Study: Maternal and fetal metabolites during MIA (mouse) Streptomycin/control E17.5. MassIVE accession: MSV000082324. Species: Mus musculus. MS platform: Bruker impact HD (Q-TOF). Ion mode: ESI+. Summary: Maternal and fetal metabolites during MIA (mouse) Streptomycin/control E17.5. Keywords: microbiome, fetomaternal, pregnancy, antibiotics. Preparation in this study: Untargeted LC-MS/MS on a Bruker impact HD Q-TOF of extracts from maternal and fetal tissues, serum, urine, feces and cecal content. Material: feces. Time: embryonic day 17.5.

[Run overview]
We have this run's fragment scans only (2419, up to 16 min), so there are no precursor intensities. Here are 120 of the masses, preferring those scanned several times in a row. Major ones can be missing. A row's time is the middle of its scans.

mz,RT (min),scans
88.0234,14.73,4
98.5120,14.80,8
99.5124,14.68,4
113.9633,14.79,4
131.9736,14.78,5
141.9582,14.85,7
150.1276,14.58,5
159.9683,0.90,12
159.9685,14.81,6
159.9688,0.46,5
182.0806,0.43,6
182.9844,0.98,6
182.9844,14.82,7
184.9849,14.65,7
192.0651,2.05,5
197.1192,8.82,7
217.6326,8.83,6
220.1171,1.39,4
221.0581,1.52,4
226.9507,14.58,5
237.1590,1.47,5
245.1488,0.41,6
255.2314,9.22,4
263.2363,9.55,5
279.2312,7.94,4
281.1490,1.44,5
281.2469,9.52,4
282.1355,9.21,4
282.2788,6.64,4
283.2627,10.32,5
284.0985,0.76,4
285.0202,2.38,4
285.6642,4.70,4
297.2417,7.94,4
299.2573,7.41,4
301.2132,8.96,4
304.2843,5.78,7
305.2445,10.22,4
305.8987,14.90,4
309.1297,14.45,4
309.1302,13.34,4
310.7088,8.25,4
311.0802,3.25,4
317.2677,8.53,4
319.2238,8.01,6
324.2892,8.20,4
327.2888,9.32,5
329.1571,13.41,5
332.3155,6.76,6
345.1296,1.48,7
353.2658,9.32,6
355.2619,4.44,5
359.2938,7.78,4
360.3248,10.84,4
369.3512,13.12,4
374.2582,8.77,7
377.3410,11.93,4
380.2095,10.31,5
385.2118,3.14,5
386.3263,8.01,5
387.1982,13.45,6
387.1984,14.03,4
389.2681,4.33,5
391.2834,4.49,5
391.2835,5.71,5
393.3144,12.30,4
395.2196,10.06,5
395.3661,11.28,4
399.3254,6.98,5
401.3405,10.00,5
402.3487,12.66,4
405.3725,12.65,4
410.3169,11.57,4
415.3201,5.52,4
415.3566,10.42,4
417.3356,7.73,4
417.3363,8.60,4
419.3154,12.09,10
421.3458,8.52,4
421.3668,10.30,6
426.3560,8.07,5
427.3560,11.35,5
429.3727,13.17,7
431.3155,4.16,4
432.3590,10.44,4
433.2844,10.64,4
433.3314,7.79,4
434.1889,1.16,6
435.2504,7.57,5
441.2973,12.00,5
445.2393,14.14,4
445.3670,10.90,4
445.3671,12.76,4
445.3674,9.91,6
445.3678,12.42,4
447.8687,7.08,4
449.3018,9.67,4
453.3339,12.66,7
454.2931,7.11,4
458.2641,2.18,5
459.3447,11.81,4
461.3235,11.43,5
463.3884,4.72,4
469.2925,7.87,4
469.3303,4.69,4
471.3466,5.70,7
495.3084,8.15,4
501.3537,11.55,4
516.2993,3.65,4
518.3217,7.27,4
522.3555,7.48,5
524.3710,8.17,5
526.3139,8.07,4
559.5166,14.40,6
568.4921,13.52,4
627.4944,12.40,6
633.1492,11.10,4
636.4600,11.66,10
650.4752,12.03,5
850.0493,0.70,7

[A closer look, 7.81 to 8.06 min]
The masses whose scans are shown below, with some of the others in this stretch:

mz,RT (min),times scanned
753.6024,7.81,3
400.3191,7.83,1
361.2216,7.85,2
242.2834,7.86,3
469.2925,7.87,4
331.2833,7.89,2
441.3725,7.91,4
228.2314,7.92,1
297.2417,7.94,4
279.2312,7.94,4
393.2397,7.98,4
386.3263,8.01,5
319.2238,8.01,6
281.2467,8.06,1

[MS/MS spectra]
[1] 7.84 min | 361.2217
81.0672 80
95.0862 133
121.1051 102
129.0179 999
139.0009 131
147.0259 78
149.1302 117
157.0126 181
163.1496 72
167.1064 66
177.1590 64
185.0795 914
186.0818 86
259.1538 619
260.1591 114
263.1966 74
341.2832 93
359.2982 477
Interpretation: Tentatively Tributyl citrate, CCCCOC(=O)CC(O)(CC(=O)OCCCC)C(=O)OCCCC (C18H32O7, [M+H]+). Confidence 0.54. Likely class: Carboxylic acids and derivatives. A better scan would help confirm this.
Assigned peaks: 95.0862 = C7H11+; 129.0179 = C5H5O4+; 157.0126 = C6H5O5+; 167.1064 = C10H15O2+; 185.0795 = C9H13O4+; 259.1538 = C13H23O5+
Ranked candidates for C18H32O7 [M+H]+: Tributyl citrate, CCCCOC(=O)CC(O)(CC(=O)OCCCC)C(=O)OCCCC: 54%; CCCCOC(=O)CC(O)(CC(=O)OCC(C)C)C(=O)OCCCC: 15%; tris(2-methylpropyl) 2-hydroxypropane-1,2,3-tricarboxylate, CC(C)COC(=O)CC(O)(CC(=O)OCC(C)C)C(=O)OCC(C)C: 7%; CCCCOC(=O)CC(O)(CC(=O)OCC(C)C)C(=O)OCC(C)C: 3%; other: 21%

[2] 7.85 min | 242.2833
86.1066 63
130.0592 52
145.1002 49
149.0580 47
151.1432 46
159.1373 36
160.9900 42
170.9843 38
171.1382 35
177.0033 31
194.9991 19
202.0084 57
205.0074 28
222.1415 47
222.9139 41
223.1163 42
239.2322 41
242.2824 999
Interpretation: Best ion formula, uncertain: C16H36N+. A better scan would help confirm this.

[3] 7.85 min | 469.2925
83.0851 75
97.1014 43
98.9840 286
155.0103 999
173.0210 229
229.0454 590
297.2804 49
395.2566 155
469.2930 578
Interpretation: [M+H]+ of LPG O-16:1, C22H45O8P. Confidence 0.92.
Assigned peaks: 83.0851 = C6H11+; 97.1014 = C7H13+; 98.9840 = H4O4P+; 155.0103 = C3H8O5P+; 173.0210 = C3H10O6P+; 469.2930 = C22H46O8P+ precursor

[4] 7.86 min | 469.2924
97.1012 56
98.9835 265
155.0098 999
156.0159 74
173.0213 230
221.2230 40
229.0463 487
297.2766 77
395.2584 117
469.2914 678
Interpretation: [M+H]+ of LPG O-16:1, C22H45O8P. Confidence 0.93.
Assigned peaks: 97.1012 = C7H13+; 98.9835 = H4O4P+; 155.0098 = C3H8O5P+; 173.0213 = C3H10O6P+; 229.0463 = C6H14O7P+; 469.2914 = C22H46O8P+ precursor

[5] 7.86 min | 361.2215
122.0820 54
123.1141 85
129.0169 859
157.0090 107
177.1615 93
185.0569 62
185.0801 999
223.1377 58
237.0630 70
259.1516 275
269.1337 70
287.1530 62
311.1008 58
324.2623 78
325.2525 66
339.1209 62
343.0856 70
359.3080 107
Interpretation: Tentatively Tributyl citrate, CCCCOC(=O)CC(O)(CC(=O)OCCCC)C(=O)OCCCC (C18H32O7, [M+H]+). Confidence 0.58.
Assigned peaks: 129.0169 = C5H5O4+; 185.0801 = C9H13O4+
Ranked candidates for C18H32O7 [M+H]+: Tributyl citrate, CCCCOC(=O)CC(O)(CC(=O)OCCCC)C(=O)OCCCC: 58%; CCCCOC(=O)CC(O)(CC(=O)OCC(C)C)C(=O)OCCCC: 17%; tris(2-methylpropyl) 2-hydroxypropane-1,2,3-tricarboxylate, CC(C)COC(=O)CC(O)(CC(=O)OCC(C)C)C(=O)OCC(C)C: 8%; CCCCOC(=O)CC(O)(CC(=O)OCC(C)C)C(=O)OCC(C)C: 3%; other: 14%

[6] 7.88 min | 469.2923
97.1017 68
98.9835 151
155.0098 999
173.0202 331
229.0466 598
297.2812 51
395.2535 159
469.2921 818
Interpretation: [M+H]+ of LPG O-16:1, C22H45O8P. Confidence 0.94.
Assigned peaks: 97.1017 = C7H13+; 98.9835 = H4O4P+; 155.0098 = C3H8O5P+; 173.0202 = C3H10O6P+; 229.0466 = C6H14O7P+; 395.2535 = C19H40O6P+ loss of C3H6O2; 469.2921 = C22H46O8P+ precursor

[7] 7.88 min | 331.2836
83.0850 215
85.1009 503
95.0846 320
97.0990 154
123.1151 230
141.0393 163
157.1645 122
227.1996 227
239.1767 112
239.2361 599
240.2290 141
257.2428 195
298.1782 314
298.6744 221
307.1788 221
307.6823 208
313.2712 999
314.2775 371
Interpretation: Ion formula C19H39O4+; adduct and structure open.

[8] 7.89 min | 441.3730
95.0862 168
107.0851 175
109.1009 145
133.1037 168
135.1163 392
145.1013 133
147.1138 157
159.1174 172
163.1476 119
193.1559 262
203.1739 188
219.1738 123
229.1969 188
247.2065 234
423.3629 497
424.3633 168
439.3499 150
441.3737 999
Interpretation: C30H49O2+; most likely C30H48O2 as [M+H]+. No structure assigned.

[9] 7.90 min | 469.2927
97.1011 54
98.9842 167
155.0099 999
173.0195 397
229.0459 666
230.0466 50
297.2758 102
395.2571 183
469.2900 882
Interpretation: [M+H]+ of LPG O-16:1, C22H45O8P. Confidence 0.94.
Assigned peaks: 97.1011 = C7H13+; 98.9842 = H4O4P+; 155.0099 = C3H8O5P+; 229.0459 = C6H14O7P+; 469.2900 = C22H46O8P+ precursor

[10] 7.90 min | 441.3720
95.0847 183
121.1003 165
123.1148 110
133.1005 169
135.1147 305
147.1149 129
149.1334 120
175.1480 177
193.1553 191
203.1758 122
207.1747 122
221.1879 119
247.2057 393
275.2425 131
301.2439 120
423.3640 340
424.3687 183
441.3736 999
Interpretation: Ion formula C30H49O2+; adduct and structure open. A better scan would help confirm this.

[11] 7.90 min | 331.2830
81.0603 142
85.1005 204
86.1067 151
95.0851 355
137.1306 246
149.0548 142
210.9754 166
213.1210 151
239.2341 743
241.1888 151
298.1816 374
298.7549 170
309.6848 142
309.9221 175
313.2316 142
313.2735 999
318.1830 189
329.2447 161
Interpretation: A weak lead: MG 16:0, C19H38O4, [M+H]+. Much of the strong signal is not assigned to this ion.

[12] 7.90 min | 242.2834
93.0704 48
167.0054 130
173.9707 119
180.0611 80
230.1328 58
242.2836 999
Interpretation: Best ion formula, uncertain: C16H36N+.

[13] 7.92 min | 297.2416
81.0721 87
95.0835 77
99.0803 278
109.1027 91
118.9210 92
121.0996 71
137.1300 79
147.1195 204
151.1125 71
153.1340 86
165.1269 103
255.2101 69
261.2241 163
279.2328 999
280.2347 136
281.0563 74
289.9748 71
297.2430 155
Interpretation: Ion formula C18H33O3+; adduct and structure open.

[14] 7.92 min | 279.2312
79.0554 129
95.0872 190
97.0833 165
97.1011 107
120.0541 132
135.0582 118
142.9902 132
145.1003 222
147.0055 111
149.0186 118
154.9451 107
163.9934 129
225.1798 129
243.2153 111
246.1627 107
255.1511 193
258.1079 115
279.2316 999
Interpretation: Ion formula C18H31O2+; adduct and structure open. Much of the strong signal is not assigned to this ion.

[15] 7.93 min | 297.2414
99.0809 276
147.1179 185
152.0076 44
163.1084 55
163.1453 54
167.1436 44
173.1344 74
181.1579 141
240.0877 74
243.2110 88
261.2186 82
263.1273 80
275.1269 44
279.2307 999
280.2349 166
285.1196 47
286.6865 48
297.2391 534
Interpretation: Mass differences fit H2O to 279.2307. Tentative formulas, best first: C18H33O3+ 0.75. If C18H33O3+: assigned ions: 279.2307 C18H31O2+, 243.2110 C18H27+, 181.1579 C12H21O+, 167.1436 C11H19O+, 99.0809 C6H11O+. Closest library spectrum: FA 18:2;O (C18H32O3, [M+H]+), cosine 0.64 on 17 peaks; too weak to name it.

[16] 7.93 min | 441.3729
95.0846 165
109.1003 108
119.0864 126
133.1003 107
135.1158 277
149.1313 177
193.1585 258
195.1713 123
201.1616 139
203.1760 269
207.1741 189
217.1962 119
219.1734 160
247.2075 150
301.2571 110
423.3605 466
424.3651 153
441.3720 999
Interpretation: Ion formula C30H49O2+; adduct and structure open.

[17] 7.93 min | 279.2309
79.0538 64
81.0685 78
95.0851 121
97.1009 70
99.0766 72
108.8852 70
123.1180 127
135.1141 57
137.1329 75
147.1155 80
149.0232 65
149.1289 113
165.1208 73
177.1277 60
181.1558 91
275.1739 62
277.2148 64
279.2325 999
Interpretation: Ion formula C18H31O2+; adduct and structure open.

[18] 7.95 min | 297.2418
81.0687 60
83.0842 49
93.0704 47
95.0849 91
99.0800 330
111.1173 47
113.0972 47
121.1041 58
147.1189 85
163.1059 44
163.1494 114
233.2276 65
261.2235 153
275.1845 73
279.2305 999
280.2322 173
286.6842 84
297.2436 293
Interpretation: Ion formula C18H33O3+; adduct and structure open. A better scan would help confirm this. Confidence 0.98.
Assigned peaks: 81.0687 = C6H9+; 93.0704 = C7H9+; 95.0849 = C7H11+; 99.0800 = C6H11O+; 111.1173 = C8H15+; 279.2305 = C18H31O2+ loss of H2O; 297.2436 = C18H33O3+ precursor

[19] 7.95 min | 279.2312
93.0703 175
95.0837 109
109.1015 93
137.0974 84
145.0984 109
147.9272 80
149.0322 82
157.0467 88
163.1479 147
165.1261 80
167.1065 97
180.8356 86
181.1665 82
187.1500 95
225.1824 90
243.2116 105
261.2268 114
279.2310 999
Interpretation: Ion formula C18H31O2+; adduct and structure open.

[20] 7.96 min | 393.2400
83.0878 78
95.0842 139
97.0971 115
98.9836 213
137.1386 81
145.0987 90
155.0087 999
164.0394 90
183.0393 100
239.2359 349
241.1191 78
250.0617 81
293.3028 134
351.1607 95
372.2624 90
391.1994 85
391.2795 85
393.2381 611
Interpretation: No annotation.

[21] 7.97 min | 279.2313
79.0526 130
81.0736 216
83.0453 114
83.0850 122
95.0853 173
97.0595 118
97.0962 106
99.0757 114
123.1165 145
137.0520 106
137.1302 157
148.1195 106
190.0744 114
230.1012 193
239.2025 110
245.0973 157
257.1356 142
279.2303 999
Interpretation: Best ion formula, uncertain: C18H31O2+. Much of the strong signal is not assigned to this ion.

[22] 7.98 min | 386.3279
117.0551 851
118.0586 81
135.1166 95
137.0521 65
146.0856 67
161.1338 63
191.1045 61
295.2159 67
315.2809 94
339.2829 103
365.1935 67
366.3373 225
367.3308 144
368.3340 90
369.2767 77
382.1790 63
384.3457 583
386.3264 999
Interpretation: By mass alone: 135.1166 C10H15+.

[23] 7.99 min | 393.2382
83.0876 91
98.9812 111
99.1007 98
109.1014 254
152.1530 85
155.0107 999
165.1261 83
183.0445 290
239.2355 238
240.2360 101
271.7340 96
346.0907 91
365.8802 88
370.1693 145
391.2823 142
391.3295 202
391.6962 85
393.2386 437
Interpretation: By mass alone: 109.1014 C8H13+.

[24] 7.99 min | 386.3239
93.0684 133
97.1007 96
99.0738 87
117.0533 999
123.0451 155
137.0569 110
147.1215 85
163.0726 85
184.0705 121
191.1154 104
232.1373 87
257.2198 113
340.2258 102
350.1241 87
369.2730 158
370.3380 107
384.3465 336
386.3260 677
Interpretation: Best ion formula, uncertain: C22H44NO4+. A better scan would help confirm this.

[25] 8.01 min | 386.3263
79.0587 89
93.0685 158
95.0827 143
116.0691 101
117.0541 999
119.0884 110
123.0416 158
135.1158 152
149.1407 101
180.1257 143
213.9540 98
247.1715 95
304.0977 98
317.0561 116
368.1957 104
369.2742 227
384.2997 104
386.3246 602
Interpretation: Best ion formula, uncertain: C22H44NO4+. A better scan would help confirm this.

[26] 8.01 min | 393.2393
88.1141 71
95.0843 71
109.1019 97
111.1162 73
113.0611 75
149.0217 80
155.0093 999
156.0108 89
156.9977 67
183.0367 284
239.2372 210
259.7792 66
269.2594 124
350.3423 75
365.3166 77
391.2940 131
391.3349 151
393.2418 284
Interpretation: Best ion formula, uncertain: C19H38O6P+. Confidence 0.68. Likely class: Glycerophospholipids.
Assigned peaks: 95.0843 = C7H11+; 111.1162 = C8H15+; 155.0093 = C3H8O5P+; 239.2372 = C16H31O+; 393.2418 = C19H38O6P+ precursor

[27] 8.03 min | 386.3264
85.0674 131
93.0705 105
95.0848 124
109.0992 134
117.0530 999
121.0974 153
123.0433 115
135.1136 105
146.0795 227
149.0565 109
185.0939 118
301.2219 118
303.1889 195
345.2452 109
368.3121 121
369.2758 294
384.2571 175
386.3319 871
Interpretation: By mass alone: 121.0974 C4H13N2O2+, 95.0848 C7H11+.

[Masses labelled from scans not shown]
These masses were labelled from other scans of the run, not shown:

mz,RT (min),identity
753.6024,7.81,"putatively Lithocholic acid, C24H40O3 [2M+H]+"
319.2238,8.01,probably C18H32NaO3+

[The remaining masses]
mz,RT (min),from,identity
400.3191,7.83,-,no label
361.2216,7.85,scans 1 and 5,"tentatively Tributyl citrate, C18H32O7 [M+H]+, usually a lab contaminant"
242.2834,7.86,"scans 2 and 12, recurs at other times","tentatively C16H36N+ (perhaps background, or a peak's tail)"
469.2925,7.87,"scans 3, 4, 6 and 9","LPG O-16:1, C22H45O8P [M+H]+"
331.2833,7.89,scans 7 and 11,"tentatively MG 16:0, C19H38O4 [M+H]+ (the spectrum may be mixed)"
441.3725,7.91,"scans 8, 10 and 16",probably C30H48O2 [M+H]+
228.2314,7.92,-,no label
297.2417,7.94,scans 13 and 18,probably C18H33O3+
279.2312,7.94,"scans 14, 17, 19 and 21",probably C18H31O2+ (the spectrum may be mixed)
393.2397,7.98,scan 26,tentatively C19H38O6P+
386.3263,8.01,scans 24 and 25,tentatively C22H44NO4+
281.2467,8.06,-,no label